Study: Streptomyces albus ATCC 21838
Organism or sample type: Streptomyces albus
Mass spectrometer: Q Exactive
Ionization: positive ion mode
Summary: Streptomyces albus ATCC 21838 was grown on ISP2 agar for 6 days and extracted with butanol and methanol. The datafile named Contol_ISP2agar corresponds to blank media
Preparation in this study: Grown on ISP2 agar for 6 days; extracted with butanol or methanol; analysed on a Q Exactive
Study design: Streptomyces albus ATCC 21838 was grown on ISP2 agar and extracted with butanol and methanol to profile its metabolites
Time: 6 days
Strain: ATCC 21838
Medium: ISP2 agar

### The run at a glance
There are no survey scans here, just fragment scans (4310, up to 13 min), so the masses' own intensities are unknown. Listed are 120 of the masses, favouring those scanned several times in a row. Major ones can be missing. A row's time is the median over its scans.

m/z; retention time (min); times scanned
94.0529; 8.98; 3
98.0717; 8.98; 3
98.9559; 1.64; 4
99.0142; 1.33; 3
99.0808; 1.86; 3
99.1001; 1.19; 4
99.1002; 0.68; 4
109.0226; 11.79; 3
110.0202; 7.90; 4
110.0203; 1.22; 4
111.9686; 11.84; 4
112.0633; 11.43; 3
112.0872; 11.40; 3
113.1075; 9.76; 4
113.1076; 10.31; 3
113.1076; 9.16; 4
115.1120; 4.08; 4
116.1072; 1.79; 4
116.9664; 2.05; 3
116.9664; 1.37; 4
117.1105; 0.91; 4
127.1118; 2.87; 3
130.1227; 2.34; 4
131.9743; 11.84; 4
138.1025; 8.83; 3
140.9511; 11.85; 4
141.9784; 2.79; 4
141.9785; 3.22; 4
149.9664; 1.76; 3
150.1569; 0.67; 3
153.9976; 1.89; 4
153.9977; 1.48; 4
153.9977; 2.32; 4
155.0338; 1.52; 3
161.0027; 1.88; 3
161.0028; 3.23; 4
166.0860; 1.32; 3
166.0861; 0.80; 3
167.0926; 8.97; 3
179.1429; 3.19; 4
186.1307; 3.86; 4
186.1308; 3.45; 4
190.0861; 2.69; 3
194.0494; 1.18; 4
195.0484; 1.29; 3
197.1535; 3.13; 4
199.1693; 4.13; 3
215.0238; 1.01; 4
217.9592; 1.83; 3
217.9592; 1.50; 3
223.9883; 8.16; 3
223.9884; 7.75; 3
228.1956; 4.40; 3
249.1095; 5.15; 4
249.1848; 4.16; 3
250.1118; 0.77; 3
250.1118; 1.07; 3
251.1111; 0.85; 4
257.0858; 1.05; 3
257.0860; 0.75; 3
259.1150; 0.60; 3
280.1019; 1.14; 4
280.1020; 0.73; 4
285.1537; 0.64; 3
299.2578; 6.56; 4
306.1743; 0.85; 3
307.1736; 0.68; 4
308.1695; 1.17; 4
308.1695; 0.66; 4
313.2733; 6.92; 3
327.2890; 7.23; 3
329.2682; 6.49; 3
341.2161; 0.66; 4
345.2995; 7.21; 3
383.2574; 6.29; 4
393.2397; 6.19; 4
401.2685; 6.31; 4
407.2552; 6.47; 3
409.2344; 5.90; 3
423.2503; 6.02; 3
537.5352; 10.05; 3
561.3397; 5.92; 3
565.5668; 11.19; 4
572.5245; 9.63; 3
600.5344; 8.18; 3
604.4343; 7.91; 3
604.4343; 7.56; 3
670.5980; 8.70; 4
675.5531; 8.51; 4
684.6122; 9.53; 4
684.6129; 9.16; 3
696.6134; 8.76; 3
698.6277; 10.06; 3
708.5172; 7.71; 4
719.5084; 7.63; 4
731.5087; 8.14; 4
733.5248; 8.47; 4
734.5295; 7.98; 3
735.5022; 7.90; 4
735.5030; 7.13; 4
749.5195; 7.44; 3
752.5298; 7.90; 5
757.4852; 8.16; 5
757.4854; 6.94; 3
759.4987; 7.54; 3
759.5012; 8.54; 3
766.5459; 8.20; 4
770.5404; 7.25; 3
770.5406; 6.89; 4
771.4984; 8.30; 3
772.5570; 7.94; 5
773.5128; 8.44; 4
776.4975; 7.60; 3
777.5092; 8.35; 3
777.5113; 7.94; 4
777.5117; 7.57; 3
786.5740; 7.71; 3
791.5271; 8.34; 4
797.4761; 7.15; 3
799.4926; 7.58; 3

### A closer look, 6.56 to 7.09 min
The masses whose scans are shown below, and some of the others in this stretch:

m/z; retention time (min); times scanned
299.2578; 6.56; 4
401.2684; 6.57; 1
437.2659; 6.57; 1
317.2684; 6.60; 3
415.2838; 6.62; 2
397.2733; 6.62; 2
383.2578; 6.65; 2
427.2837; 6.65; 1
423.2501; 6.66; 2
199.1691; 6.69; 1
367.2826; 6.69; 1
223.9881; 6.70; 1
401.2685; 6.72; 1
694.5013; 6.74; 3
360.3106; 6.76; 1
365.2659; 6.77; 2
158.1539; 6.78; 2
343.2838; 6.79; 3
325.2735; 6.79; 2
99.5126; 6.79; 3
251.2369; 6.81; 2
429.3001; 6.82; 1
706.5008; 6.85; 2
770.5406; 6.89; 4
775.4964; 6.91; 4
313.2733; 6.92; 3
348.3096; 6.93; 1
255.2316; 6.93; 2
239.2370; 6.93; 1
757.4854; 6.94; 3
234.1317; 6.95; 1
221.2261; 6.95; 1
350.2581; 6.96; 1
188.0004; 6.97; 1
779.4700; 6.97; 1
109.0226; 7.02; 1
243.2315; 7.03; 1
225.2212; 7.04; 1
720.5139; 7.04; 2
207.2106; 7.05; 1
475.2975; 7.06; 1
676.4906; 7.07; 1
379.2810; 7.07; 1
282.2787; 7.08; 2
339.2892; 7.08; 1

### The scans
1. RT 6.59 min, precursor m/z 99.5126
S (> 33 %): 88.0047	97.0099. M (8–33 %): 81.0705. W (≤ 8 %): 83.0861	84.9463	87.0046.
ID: No annotation.

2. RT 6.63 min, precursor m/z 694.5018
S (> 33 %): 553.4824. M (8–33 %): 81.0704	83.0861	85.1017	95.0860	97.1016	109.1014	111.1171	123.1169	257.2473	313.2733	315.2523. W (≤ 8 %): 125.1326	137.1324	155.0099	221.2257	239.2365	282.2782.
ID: Ion formula C36H73NO9P+; adduct and structure open. Confidence 0.99. Class: Glycerophospholipids.
Fragment ions:
553.4824: C34H65O5+
315.2523: C18H35O4+
313.2733: C19H37O3+
257.2473: C16H33O2+
239.2365: C16H31O+
155.0099: C3H8O5P+
137.1324: C10H17+
125.1326: C9H17+
123.1169: C9H15+
111.1171: C8H15+
109.1014: C8H13+
97.1016: C7H13+
95.0860: C7H11+
85.1017: C6H13+
83.0861: C6H11+
81.0704: C6H9+

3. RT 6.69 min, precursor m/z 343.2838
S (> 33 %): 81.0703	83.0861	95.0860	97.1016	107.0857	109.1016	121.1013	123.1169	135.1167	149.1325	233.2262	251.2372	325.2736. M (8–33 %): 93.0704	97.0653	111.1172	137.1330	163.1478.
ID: Lipid MG 17:1 (C20H38O4, [M+H]+); chains and positions are not fixed. Confidence 0.96.
Fragment ions:
325.2736: C20H37O3+ (H2O lost)
251.2372: C17H31O+ (C3H8O3 lost)
233.2262: C17H29+
163.1478: C12H19+
149.1325: C11H17+
137.1330: C10H17+
135.1167: C10H15+
123.1169: C9H15+
121.1013: C9H13+
111.1172: C8H15+
109.1016: C8H13+
107.0857: C8H11+
97.1016: C7H13+
97.0653: C6H9O+
95.0860: C7H11+
93.0704: C7H9+
83.0861: C6H11+
81.0703: C6H9+

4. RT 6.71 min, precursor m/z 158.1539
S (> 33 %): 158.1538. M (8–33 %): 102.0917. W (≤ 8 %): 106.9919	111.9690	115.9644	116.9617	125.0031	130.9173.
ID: Ion C9H20NO+, likely [M+H]+ of C9H19NO; structure open. Confidence 0.95.
Fragment ions:
158.1538: C9H20NO+ precursor
102.0917: C5H12NO+ (C4H8 lost)

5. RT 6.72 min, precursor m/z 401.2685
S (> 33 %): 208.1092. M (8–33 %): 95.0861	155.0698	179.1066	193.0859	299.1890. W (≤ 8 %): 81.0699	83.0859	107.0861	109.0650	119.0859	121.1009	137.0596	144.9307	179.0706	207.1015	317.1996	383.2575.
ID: Ion formula C25H37O4+; adduct and structure open. Confidence 1.00. Class: Prenol lipids.
Fragment ions:
383.2575: C25H35O3+ (H2O lost)
208.1092: C12H16O3+•
207.1015: C12H15O3+
193.0859: C11H13O3+
179.1066: C11H15O2+
179.0706: C10H11O3+
155.0698: C8H11O3+
109.0650: C7H9O+
95.0861: C7H11+

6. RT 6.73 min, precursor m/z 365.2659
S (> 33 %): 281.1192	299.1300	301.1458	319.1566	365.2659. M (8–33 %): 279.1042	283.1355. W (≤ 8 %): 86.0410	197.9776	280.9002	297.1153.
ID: Elutes with scan 3, and together they fit one molecule, C20H38O4, as [M+H]+ there and [M+Na]+ here. That would make the ion C20H38NaO4+.

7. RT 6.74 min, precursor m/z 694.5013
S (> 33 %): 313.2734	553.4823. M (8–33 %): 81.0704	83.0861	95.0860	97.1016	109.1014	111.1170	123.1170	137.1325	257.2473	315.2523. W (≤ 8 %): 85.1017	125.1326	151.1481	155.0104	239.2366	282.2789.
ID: Ion formula C36H73NO9P+; adduct and structure open. Confidence 0.99. Class: Glycerophospholipids.
Fragment ions:
553.4823: C34H65O5+
315.2523: C18H35O4+
313.2734: C19H37O3+
282.2789: C18H36NO+
257.2473: C16H33O2+
239.2366: C16H31O+
155.0104: C3H8O5P+
151.1481: C11H19+
137.1325: C10H17+
125.1326: C9H17+
123.1170: C9H15+
111.1170: C8H15+
109.1014: C8H13+
97.1016: C7H13+
95.0860: C7H11+
85.1017: C6H13+
83.0861: C6H11+
81.0704: C6H9+

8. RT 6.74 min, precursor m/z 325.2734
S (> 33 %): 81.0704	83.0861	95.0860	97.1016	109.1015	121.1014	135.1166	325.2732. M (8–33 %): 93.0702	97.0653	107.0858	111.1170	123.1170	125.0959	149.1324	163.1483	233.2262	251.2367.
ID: Comes out with scan 3, and the two masses fit one molecule, C20H38O4, as [M+H]+ there and [M+H-H2O]+ here. So this ion is probably C20H37O3+.
Fragment ions:
325.2732: C20H37O3+ precursor
251.2367: C17H31O+ (C3H6O2 lost)
233.2262: C17H29+ (C3H8O3 lost)
163.1483: C12H19+
149.1324: C11H17+
135.1166: C10H15+
125.0959: C8H13O+
123.1170: C9H15+
121.1014: C9H13+
111.1170: C8H15+
109.1015: C8H13+
107.0858: C8H11+
97.1016: C7H13+
97.0653: C6H9O+
95.0860: C7H11+
93.0702: C7H9+
83.0861: C6H11+
81.0704: C6H9+

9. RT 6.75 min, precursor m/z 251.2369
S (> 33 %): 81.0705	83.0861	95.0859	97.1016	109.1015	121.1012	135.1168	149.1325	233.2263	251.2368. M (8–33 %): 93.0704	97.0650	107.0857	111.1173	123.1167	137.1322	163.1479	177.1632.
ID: Ion formula C17H31O+; adduct and structure open. Possibly formed in the source. Confidence 1.00.
Fragment ions:
251.2368: C17H31O+ precursor
233.2263: C17H29+ (H2O lost)
177.1632: C13H21+ (C4H10O lost)
163.1479: C12H19+ (C5H12O lost)
149.1325: C11H17+
137.1322: C10H17+
135.1168: C10H15+
123.1167: C9H15+
121.1012: C9H13+
111.1173: C8H15+
109.1015: C8H13+
107.0857: C8H11+
97.1016: C7H13+
97.0650: C6H9O+
95.0859: C7H11+
93.0704: C7H9+
83.0861: C6H11+
81.0705: C6H9+

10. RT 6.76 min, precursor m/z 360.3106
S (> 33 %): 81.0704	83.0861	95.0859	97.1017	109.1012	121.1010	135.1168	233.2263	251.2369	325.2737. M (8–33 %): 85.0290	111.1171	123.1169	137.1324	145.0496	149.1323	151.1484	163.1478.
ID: Appears at about the same time as scan 3, and the two masses fit one molecule, C20H38O4, as [M+H]+ there and [M+NH4]+ here. So this ion is probably C20H42NO4+.
Fragment ions:
325.2737: C20H37O3+ (H2O + NH3 lost)
251.2369: C17H31O+
233.2263: C17H29+
163.1478: C12H19+
151.1484: C11H19+
149.1323: C11H17+
145.0496: C6H9O4+
137.1324: C10H17+
135.1168: C10H15+
123.1169: C9H15+
121.1010: C9H13+
111.1171: C8H15+
109.1012: C8H13+
97.1017: C7H13+
95.0859: C7H11+
85.0290: C4H5O2+
83.0861: C6H11+
81.0704: C6H9+

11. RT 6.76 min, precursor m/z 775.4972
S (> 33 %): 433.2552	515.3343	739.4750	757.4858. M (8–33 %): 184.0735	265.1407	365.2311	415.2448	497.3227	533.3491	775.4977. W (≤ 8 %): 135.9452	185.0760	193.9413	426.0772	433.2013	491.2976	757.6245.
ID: Ion C42H72NaO11+, likely [M+Na]+ of C42H72O11; structure open. Confidence 0.99. Class: Prenol lipids.
Fragment ions:
775.4977: C42H72NaO11+ precursor
757.4858: C42H70NaO10+ (H2O lost)
533.3491: C31H49O7+
515.3343: C29H48NaO6+
497.3227: C29H46NaO5+
491.2976: C26H44NaO7+
433.2552: C23H38NaO6+
365.2311: C19H34NaO5+
265.1407: C13H22NaO4+
Candidates for C42H72O11 [M+Na]+, with the chance of each:
0.46 CCC(C(=O)O)C1CCC(C)C(C(C)C(O)C(C)C(=O)C(CC)C2OC3(CCC(O)C4(CCC(C)(C5CCC(O)(CC)C(C)O5)O4)O3)C(C)CC2C)O1
0.09 CCCCCC(OC(C)O)C1(C)CCC2(O1)OC1(C=CC2O)OC(C(CC)C(=O)C(C)C(O)C(C)C2OC(C(CC)C(=O)O)CCC2C)C(C)CC1C
0.45 not listed

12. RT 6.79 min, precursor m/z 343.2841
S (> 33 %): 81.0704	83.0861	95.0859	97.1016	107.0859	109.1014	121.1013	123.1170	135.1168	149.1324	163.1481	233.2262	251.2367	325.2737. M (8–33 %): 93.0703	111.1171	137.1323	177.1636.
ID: Lipid MG 17:1 (C20H38O4, [M+H]+); chains and positions are not fixed. Confidence 0.95.
Fragment ions:
325.2737: C20H37O3+ (H2O lost)
251.2367: C17H31O+ (C3H8O3 lost)
233.2262: C17H29+
177.1636: C13H21+
163.1481: C12H19+
149.1324: C11H17+
137.1323: C10H17+
135.1168: C10H15+
123.1170: C9H15+
121.1013: C9H13+
111.1171: C8H15+
109.1014: C8H13+
107.0859: C8H11+
97.1016: C7H13+
95.0859: C7H11+
93.0703: C7H9+
83.0861: C6H11+
81.0704: C6H9+

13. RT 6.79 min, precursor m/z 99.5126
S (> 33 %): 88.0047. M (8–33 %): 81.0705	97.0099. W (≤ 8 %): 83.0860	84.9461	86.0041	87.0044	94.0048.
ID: Unknown.

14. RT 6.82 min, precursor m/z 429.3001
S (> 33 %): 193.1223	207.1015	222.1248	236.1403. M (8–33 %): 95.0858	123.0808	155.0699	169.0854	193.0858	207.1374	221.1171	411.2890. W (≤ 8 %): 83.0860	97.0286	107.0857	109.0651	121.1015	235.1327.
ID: Ion formula probably C27H41O4+. Confidence 0.84.
Fragment ions:
411.2890: C27H39O3+ (H2O lost)
236.1403: C14H20O3+•
222.1248: C13H18O3+•
221.1171: C13H17O3+
207.1015: C12H15O3+
193.1223: C12H17O2+
193.0858: C11H13O3+
169.0854: C9H13O3+
155.0699: C8H11O3+
123.0808: C8H11O+
121.1015: C9H13+
109.0651: C7H9O+
95.0858: C7H11+

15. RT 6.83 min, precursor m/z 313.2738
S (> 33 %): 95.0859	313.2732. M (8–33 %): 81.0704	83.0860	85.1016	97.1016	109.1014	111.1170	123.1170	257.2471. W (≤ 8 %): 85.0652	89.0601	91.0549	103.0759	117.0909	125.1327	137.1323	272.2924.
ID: Ion formula C19H37O3+; adduct and structure open. Confidence 1.00. Class: Glycerolipids.
Fragment ions:
313.2732: C19H37O3+ precursor
257.2471: C16H33O2+ (C3H4O lost)
137.1323: C10H17+
125.1327: C9H17+
123.1170: C9H15+
117.0909: C6H13O2+
111.1170: C8H15+
109.1014: C8H13+
103.0759: C5H11O2+
97.1016: C7H13+
95.0859: C7H11+
91.0549: C7H7+
85.1016: C6H13+
85.0652: C5H9O+
83.0860: C6H11+
81.0704: C6H9+

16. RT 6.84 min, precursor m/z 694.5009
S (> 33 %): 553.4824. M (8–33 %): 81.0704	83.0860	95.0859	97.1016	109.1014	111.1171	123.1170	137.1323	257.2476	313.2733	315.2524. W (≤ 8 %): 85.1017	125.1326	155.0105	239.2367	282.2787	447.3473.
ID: Ion formula C36H73NO9P+; adduct and structure open. Confidence 0.99. Class: Glycerophospholipids.
Fragment ions:
553.4824: C34H65O5+
315.2524: C18H35O4+
313.2733: C19H37O3+
282.2787: C18H36NO+
257.2476: C16H33O2+
239.2367: C16H31O+
155.0105: C3H8O5P+
137.1323: C10H17+
125.1326: C9H17+
123.1170: C9H15+
111.1171: C8H15+
109.1014: C8H13+
97.1016: C7H13+
95.0859: C7H11+
85.1017: C6H13+
83.0860: C6H11+
81.0704: C6H9+

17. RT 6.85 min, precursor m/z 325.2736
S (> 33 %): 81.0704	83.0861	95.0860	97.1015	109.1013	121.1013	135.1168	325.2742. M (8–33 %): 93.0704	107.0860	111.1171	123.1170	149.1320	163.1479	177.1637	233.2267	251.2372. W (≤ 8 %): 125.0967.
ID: Appears at about the same time as scan 3, and the two masses fit one molecule, C20H38O4, as [M+H]+ there and [M+H-H2O]+ here. So this ion is probably C20H37O3+.
Fragment ions:
325.2742: C20H37O3+ precursor
251.2372: C17H31O+ (C3H6O2 lost)
233.2267: C17H29+ (C3H8O3 lost)
177.1637: C13H21+
163.1479: C12H19+
149.1320: C11H17+
135.1168: C10H15+
125.0967: C8H13O+
123.1170: C9H15+
121.1013: C9H13+
111.1171: C8H15+
109.1013: C8H13+
107.0860: C8H11+
97.1015: C7H13+
95.0860: C7H11+
93.0704: C7H9+
83.0861: C6H11+
81.0704: C6H9+

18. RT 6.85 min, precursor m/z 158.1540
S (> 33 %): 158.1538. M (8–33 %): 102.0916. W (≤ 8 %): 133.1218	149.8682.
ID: Ion C9H20NO+, likely [M+H]+ of C9H19NO; structure open. Confidence 0.90.
Fragment ions:
158.1538: C9H20NO+ precursor
102.0916: C5H12NO+ (C4H8 lost)

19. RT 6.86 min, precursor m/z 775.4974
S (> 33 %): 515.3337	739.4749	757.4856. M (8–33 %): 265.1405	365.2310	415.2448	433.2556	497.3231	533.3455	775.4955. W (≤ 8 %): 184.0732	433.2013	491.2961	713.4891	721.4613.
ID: Ion C42H72NaO11+, likely [M+Na]+ of C42H72O11; structure open. Confidence 0.99. Class: Prenol lipids.
Fragment ions:
775.4955: C42H72NaO11+ precursor
757.4856: C42H70NaO10+ (H2O lost)
533.3455: C29H50NaO7+
515.3337: C29H48NaO6+
497.3231: C29H46NaO5+
433.2556: C23H38NaO6+
365.2310: C19H34NaO5+
265.1405: C13H22NaO4+
Candidates for C42H72O11 [M+Na]+, with the chance of each:
0.46 CCC(C(=O)O)C1CCC(C)C(C(C)C(O)C(C)C(=O)C(CC)C2OC3(CCC(O)C4(CCC(C)(C5CCC(O)(CC)C(C)O5)O4)O3)C(C)CC2C)O1
0.09 CCCCCC(OC(C)O)C1(C)CCC2(O1)OC1(C=CC2O)OC(C(CC)C(=O)C(C)C(O)C(C)C2OC(C(CC)C(=O)O)CCC2C)C(C)CC1C
0.45 not listed

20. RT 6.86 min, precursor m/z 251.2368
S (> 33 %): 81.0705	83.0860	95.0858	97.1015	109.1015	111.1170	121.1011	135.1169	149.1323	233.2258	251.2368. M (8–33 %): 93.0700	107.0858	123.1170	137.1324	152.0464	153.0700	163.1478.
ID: Ion formula C17H31O+; adduct and structure open. Possibly formed in the source. Confidence 1.00.
Fragment ions:
251.2368: C17H31O+ precursor
163.1478: C12H19+ (C5H12O lost)
149.1323: C11H17+
137.1324: C10H17+
135.1169: C10H15+
123.1170: C9H15+
121.1011: C9H13+
111.1170: C8H15+
109.1015: C8H13+
107.0858: C8H11+
97.1015: C7H13+
95.0858: C7H11+
93.0700: C7H9+
83.0860: C6H11+
81.0705: C6H9+

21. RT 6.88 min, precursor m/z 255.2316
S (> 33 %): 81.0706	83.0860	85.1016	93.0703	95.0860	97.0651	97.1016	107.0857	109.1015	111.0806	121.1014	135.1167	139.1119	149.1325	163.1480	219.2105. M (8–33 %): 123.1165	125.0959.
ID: Ion formula C16H31O2+; adduct and structure open. Confidence 1.00. Class: Fatty Acyls.
Fragment ions:
219.2105: C16H27+ (2 H2O lost)
139.1119: C9H15O+
135.1167: C10H15+
125.0959: C8H13O+
123.1165: C9H15+
121.1014: C9H13+
111.0806: C7H11O+
109.1015: C8H13+
107.0857: C8H11+
97.1016: C7H13+
97.0651: C6H9O+
95.0860: C7H11+
93.0703: C7H9+
85.1016: C6H13+
83.0860: C6H11+
81.0706: C6H9+

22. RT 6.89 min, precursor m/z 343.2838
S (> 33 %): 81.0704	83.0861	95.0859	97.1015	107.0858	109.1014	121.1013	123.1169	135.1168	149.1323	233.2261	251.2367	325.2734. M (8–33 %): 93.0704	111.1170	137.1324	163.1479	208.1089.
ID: Lipid MG 17:1 (C20H38O4, [M+H]+); chains and positions are not fixed. Confidence 0.95.
Fragment ions:
325.2734: C20H37O3+ (H2O lost)
251.2367: C17H31O+ (C3H8O3 lost)
233.2261: C17H29+
163.1479: C12H19+
149.1323: C11H17+
137.1324: C10H17+
135.1168: C10H15+
123.1169: C9H15+
121.1013: C9H13+
111.1170: C8H15+
109.1014: C8H13+
107.0858: C8H11+
97.1015: C7H13+
95.0859: C7H11+
93.0704: C7H9+
83.0861: C6H11+
81.0704: C6H9+

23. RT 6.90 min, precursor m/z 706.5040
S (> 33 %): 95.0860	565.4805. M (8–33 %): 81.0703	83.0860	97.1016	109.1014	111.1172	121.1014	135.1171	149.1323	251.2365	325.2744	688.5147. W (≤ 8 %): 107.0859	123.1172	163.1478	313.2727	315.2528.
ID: Tentative formulas, best first: C44H68NO6+, score 0.53. Under C44H68NO6+: fragment formulas: 565.4805 C42H61+, 325.2744 C20H37O3+, 315.2528 C18H35O4+, 251.2365 C17H31O+, 163.1478 C12H19+, 149.1323 C11H17+, 135.1171 C10H15+, 123.1172 C9H15+, 121.1014 C9H13+, 111.1172 C8H15+, 109.1014 C8H13+, 107.0859 C8H11+, 97.1016 C7H13+, 95.0860 C7H11+, 83.0860 C6H11+, 81.0703 C6H9+.

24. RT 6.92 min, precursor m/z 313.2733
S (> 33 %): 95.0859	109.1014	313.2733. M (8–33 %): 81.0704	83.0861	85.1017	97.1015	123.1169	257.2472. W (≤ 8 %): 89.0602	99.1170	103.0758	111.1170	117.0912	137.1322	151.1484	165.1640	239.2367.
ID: Ion formula C19H37O3+; adduct and structure open. Confidence 1.00. Class: Glycerolipids.
Fragment ions:
313.2733: C19H37O3+ precursor
257.2472: C16H33O2+ (C3H4O lost)
151.1484: C11H19+
137.1322: C10H17+
123.1169: C9H15+
111.1170: C8H15+
109.1014: C8H13+
103.0758: C5H11O2+
97.1015: C7H13+
95.0859: C7H11+
85.1017: C6H13+
83.0861: C6H11+
81.0704: C6H9+

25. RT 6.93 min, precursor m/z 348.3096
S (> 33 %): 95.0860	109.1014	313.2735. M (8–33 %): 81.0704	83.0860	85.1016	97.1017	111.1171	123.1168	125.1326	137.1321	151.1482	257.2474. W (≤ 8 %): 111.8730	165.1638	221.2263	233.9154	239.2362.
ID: Probably MG 16:0, C19H38O4, as [M+NH4]+. Confidence 0.87.
Fragment ions:
313.2735: C19H37O3+ (H2O + NH3 lost)
257.2474: C16H33O2+ (C3H9NO2 lost)
151.1482: C11H19+
137.1321: C10H17+
125.1326: C9H17+
123.1168: C9H15+
111.1171: C8H15+
109.1014: C8H13+
97.1017: C7H13+
95.0860: C7H11+
85.1016: C6H13+
83.0860: C6H11+
81.0704: C6H9+

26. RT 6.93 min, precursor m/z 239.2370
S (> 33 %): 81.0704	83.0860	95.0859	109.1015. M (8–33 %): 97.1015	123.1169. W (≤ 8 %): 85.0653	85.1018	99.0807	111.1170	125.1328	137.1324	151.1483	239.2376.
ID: Ion formula C16H31O+; adduct and structure open. Confidence 1.00.
Fragment ions:
239.2376: C16H31O+ precursor
137.1324: C10H17+
123.1169: C9H15+
111.1170: C8H15+
109.1015: C8H13+
97.1015: C7H13+
95.0859: C7H11+
85.0653: C5H9O+
83.0860: C6H11+
81.0704: C6H9+

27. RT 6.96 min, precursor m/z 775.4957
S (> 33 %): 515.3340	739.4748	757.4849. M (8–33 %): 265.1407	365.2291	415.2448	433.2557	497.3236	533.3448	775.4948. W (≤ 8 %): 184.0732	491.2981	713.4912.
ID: Ion C42H72NaO11+, likely [M+Na]+ of C42H72O11; structure open. Confidence 0.99. Class: Prenol lipids.
Fragment ions:
775.4948: C42H72NaO11+ precursor
757.4849: C42H70NaO10+ (H2O lost)
533.3448: C29H50NaO7+
515.3340: C29H48NaO6+
497.3236: C29H46NaO5+
433.2557: C23H38NaO6+
365.2291: C19H34NaO5+
265.1407: C13H22NaO4+
Candidates for C42H72O11 [M+Na]+, with the chance of each:
0.46 CCC(C(=O)O)C1CCC(C)C(C(C)C(O)C(C)C(=O)C(CC)C2OC3(CCC(O)C4(CCC(C)(C5CCC(O)(CC)C(C)O5)O4)O3)C(C)CC2C)O1
0.09 CCCCCC(OC(C)O)C1(C)CCC2(O1)OC1(C=CC2O)OC(C(CC)C(=O)C(C)C(O)C(C)C2OC(C(CC)C(=O)O)CCC2C)C(C)CC1C
0.45 not listed

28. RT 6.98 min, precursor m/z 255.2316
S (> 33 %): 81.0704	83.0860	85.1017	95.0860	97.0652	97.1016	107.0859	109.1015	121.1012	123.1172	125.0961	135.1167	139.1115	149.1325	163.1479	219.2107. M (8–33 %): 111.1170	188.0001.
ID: Ion formula C16H31O2+; adduct and structure open. Confidence 1.00. Class: Fatty Acyls.
Fragment ions:
219.2107: C16H27+ (2 H2O lost)
139.1115: C9H15O+
135.1167: C10H15+
125.0961: C8H13O+
123.1172: C9H15+
121.1012: C9H13+
111.1170: C8H15+
109.1015: C8H13+
107.0859: C8H11+
97.1016: C7H13+
97.0652: C6H9O+
95.0860: C7H11+
85.1017: C6H13+
83.0860: C6H11+
81.0704: C6H9+

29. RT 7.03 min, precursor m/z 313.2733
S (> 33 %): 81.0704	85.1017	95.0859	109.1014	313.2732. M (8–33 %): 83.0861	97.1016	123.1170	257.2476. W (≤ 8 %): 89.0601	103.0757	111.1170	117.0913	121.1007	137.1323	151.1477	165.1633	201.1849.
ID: Appears at about the same time as scan 25, and together they fit one molecule, C19H38O4, as [M+NH4]+ there and [M+H-H2O]+ here. That would make the ion C19H37O3+.
Fragment ions:
313.2732: C19H37O3+ precursor
257.2476: C16H33O2+ (C3H4O lost)
151.1477: C11H19+
137.1323: C10H17+
123.1170: C9H15+
111.1170: C8H15+
109.1014: C8H13+
103.0757: C5H11O2+
97.1016: C7H13+
95.0859: C7H11+
85.1017: C6H13+
83.0861: C6H11+
81.0704: C6H9+

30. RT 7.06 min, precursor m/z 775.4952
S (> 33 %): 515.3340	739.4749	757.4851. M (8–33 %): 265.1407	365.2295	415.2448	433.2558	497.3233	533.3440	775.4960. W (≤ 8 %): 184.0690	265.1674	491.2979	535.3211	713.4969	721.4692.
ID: Ion C42H72NaO11+, likely [M+Na]+ of C42H72O11; structure open. Confidence 0.99. Class: Prenol lipids.
Fragment ions:
775.4960: C42H72NaO11+ precursor
757.4851: C42H70NaO10+ (H2O lost)
533.3440: C29H50NaO7+
515.3340: C29H48NaO6+
497.3233: C29H46NaO5+
491.2979: C26H44NaO7+
433.2558: C23H38NaO6+
365.2295: C19H34NaO5+
265.1407: C13H22NaO4+
Candidates for C42H72O11 [M+Na]+, with the chance of each:
0.46 CCC(C(=O)O)C1CCC(C)C(C(C)C(O)C(C)C(=O)C(CC)C2OC3(CCC(O)C4(CCC(C)(C5CCC(O)(CC)C(C)O5)O4)O3)C(C)CC2C)O1
0.09 CCCCCC(OC(C)O)C1(C)CCC2(O1)OC1(C=CC2O)OC(C(CC)C(=O)C(C)C(O)C(C)C2OC(C(CC)C(=O)O)CCC2C)C(C)CC1C
0.45 not listed

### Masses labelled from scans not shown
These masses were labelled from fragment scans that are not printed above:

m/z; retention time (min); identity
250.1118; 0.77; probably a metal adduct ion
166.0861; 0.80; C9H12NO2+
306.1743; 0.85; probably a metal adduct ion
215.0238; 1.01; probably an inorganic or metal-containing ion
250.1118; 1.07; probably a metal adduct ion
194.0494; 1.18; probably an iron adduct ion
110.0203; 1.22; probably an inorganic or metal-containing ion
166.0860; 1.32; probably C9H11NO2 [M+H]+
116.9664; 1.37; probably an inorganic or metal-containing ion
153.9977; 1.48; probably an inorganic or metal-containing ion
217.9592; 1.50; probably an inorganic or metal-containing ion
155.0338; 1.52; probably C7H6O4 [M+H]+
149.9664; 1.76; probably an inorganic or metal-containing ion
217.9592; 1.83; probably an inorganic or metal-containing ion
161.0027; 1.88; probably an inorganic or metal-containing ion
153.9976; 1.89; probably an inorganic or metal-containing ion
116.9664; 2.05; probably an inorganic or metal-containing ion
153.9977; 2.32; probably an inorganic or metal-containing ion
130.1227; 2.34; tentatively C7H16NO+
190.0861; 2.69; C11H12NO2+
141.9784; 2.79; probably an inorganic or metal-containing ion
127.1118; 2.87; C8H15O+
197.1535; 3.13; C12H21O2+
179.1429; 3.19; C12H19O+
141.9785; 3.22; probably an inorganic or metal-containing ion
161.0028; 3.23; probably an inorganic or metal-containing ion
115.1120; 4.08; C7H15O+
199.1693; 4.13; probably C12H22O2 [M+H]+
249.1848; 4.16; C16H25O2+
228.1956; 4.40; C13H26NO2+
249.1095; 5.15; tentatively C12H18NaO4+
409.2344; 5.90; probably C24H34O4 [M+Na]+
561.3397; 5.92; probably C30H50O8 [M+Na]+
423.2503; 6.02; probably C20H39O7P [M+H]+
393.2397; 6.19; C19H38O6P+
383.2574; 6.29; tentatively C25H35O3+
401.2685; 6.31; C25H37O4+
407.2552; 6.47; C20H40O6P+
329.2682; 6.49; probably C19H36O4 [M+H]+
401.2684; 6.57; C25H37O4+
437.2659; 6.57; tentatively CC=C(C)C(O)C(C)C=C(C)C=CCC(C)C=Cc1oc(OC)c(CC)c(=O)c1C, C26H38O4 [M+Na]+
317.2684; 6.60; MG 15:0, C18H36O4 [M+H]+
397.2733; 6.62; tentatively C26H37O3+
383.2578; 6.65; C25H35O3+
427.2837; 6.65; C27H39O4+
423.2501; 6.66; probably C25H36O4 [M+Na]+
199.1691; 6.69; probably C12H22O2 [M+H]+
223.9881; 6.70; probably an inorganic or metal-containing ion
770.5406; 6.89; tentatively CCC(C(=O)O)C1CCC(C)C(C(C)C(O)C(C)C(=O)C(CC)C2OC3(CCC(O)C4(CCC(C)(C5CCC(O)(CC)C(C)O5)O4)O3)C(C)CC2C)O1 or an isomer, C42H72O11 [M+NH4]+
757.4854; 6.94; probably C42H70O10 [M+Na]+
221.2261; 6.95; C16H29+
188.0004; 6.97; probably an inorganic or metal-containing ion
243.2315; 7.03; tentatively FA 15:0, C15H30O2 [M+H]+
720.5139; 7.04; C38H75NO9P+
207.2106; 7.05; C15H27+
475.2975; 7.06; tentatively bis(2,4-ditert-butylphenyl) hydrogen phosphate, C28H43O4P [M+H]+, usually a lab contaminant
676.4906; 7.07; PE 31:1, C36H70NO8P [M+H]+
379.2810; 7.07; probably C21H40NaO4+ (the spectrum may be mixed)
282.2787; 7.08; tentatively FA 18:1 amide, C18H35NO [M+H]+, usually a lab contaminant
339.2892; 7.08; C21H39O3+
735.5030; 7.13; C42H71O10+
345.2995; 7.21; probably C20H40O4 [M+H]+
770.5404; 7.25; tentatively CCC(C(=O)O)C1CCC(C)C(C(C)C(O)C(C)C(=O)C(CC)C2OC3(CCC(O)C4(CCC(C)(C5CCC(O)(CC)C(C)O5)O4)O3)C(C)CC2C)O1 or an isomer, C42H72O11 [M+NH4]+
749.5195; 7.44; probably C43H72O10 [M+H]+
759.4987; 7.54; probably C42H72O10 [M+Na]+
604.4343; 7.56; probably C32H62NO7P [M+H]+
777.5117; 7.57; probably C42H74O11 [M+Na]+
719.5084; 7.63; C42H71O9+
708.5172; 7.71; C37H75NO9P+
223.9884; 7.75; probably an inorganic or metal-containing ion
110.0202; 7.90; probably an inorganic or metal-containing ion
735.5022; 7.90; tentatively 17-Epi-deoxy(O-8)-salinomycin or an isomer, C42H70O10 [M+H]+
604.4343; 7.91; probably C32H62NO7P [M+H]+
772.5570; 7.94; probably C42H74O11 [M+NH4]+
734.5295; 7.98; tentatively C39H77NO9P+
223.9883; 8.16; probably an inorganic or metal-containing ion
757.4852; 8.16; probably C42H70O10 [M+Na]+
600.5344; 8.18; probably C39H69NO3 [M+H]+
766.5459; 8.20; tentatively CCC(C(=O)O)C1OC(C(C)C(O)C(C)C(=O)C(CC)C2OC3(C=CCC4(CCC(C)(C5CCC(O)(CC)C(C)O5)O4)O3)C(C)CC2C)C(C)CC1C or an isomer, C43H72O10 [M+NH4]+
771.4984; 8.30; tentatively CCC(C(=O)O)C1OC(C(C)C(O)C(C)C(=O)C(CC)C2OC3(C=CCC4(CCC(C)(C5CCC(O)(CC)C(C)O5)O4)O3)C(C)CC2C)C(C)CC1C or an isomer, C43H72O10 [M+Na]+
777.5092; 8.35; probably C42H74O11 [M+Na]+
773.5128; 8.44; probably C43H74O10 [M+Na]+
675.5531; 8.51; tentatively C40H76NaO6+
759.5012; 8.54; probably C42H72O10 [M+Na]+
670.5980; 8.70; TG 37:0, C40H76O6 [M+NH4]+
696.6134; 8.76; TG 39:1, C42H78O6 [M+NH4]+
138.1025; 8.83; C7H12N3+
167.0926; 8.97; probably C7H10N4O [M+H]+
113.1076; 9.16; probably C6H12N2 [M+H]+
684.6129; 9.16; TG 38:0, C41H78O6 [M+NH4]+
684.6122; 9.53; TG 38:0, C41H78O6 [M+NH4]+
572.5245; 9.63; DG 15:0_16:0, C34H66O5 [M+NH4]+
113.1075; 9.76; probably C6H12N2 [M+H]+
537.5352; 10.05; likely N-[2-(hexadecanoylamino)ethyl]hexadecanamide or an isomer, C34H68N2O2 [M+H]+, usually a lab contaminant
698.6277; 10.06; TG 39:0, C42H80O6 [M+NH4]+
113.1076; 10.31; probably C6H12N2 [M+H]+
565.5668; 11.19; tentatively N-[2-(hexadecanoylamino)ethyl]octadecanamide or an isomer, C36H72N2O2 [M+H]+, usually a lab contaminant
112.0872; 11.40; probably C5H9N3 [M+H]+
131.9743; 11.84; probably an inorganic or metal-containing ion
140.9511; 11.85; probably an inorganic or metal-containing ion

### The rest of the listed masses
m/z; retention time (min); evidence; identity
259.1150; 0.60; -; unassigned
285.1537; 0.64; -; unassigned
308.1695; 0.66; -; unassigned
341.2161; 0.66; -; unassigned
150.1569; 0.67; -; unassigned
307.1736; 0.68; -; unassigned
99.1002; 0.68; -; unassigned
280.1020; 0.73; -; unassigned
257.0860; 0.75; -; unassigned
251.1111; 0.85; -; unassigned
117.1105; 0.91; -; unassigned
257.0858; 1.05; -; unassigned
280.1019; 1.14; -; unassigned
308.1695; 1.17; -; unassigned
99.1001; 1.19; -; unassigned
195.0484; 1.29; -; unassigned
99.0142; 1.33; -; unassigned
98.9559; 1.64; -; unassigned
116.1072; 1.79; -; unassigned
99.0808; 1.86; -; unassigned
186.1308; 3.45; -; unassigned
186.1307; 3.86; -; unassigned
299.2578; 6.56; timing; probably [M+H-H2O]+ of the molecule that gives 317.2684 (MG 15:0)
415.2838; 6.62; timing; probably [M+H]+ of the molecule that gives 437.2659 (C26H38O4)
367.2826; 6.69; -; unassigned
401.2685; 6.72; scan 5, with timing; probably [M+H]+ of the molecule that gives 423.2501 (C25H36O4)
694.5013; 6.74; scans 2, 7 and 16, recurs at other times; C36H73NO9P+ (perhaps background, or a peak's tail)
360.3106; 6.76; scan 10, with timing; probably [M+NH4]+ of the molecule that gives 343.2838 (MG 17:1)
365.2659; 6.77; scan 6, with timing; probably [M+Na]+ of the molecule that gives 343.2838 (MG 17:1)
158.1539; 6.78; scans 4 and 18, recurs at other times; probably C9H19NO [M+H]+ (perhaps background, or a peak's tail)
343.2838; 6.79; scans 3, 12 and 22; MG 17:1, C20H38O4 [M+H]+
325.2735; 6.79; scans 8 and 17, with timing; probably [M+H-H2O]+ of the molecule that gives 343.2838 (MG 17:1)
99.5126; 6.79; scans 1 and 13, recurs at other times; unassigned (perhaps background, or a peak's tail)
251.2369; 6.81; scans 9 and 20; C17H31O+
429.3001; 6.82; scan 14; tentatively C27H41O4+
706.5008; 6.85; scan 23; unassigned
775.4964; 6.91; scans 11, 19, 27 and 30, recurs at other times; probably C42H72O11 [M+Na]+ (perhaps background, or a peak's tail)
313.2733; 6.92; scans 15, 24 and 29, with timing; probably [M+H-H2O]+ of the molecule that gives 348.3096 (likely MG 16:0)
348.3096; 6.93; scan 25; likely MG 16:0, C19H38O4 [M+NH4]+
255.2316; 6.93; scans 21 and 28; C16H31O2+
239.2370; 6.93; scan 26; C16H31O+
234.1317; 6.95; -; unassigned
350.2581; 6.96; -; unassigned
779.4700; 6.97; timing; probably [M+2Na-H]+ of the molecule that gives 757.4854 (C42H70O10)
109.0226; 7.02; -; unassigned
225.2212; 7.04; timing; probably [M+H-H2O]+ of the molecule that gives 243.2315 (tentatively FA 15:0)
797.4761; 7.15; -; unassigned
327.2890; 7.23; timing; probably [M+H-H2O]+ of the molecule that gives 345.2995 (C20H40O4)
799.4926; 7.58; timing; probably [M+2Na-H]+ of the molecule that gives 777.5117 (C42H74O11)
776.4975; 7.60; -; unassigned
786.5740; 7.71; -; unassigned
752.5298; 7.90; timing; probably [M+NH4]+ of the molecule that gives 735.5022 (tentatively 17-Epi-deoxy(O-8)-salinomycin or an isomer)
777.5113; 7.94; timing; probably [M+Na]+ of the molecule that gives 772.5570 (C42H74O11)
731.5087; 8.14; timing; probably [M+H-H2O]+ of the molecule that gives 766.5459 (C43H72O10)
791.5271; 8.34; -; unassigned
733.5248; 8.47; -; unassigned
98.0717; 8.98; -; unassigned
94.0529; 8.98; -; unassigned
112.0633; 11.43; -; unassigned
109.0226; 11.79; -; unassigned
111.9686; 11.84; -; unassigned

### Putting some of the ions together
- At 6.57 min, 2 masses probably come from one molecule, tentatively CC=C(C)C(O)C(C)C=C(C)C=CCC(C)C=Cc1oc(OC)c(CC)c(=O)c1C (C26H38O4): 437.2659 [M+Na]+ and 415.2838 [M+H]+.
- At 6.60 min, 2 masses probably come from one molecule, MG 15:0 (C18H36O4): 317.2684 [M+H]+ and 299.2578 [M+H-H2O]+.
- At 6.66 min, 2 masses probably come from one molecule, C25H36O4: 423.2501 [M+Na]+ and 401.2685 [M+H]+.
- At 6.79 min, 4 masses probably come from one molecule, MG 17:1 (C20H38O4): 343.2838 [M+H]+, 365.2659 [M+Na]+, 360.3106 [M+NH4]+ and 325.2735 [M+H-H2O]+.
- At 6.93 min, 2 masses probably come from one molecule, likely MG 16:0 (C19H38O4): 348.3096 [M+NH4]+ and 313.2733 [M+H-H2O]+.
- At 6.94 min, 2 masses probably come from one molecule, C42H70O10: 757.4854 [M+Na]+ and 779.4700 [M+2Na-H]+.
- At 7.03 min, 2 masses probably come from one molecule, tentatively FA 15:0 (C15H30O2): 243.2315 [M+H]+ and 225.2212 [M+H-H2O]+.
- At 7.21 min, 2 masses probably come from one molecule, C20H40O4: 345.2995 [M+H]+ and 327.2890 [M+H-H2O]+.
- At 7.57 min, 2 masses probably come from one molecule, C42H74O11: 777.5117 [M+Na]+ and 799.4926 [M+2Na-H]+.
- At 7.90 min, 2 masses probably come from one molecule, tentatively 17-Epi-deoxy(O-8)-salinomycin or an isomer (C42H70O10): 735.5022 [M+H]+ and 752.5298 [M+NH4]+.
- At 7.94 min, 2 masses probably come from one molecule, C42H74O11: 772.5570 [M+NH4]+ and 777.5113 [M+Na]+.
- At 8.20 min, 2 masses probably come from one molecule, tentatively CCC(C(=O)O)C1OC(C(C)C(O)C(C)C(=O)C(CC)C2OC3(C=CCC4(CCC(C)(C5CCC(O)(CC)C(C)O5)O4)O3)C(C)CC2C)C(C)CC1C or an isomer (C43H72O10): 766.5459 [M+NH4]+ and 731.5087 [M+H-H2O]+.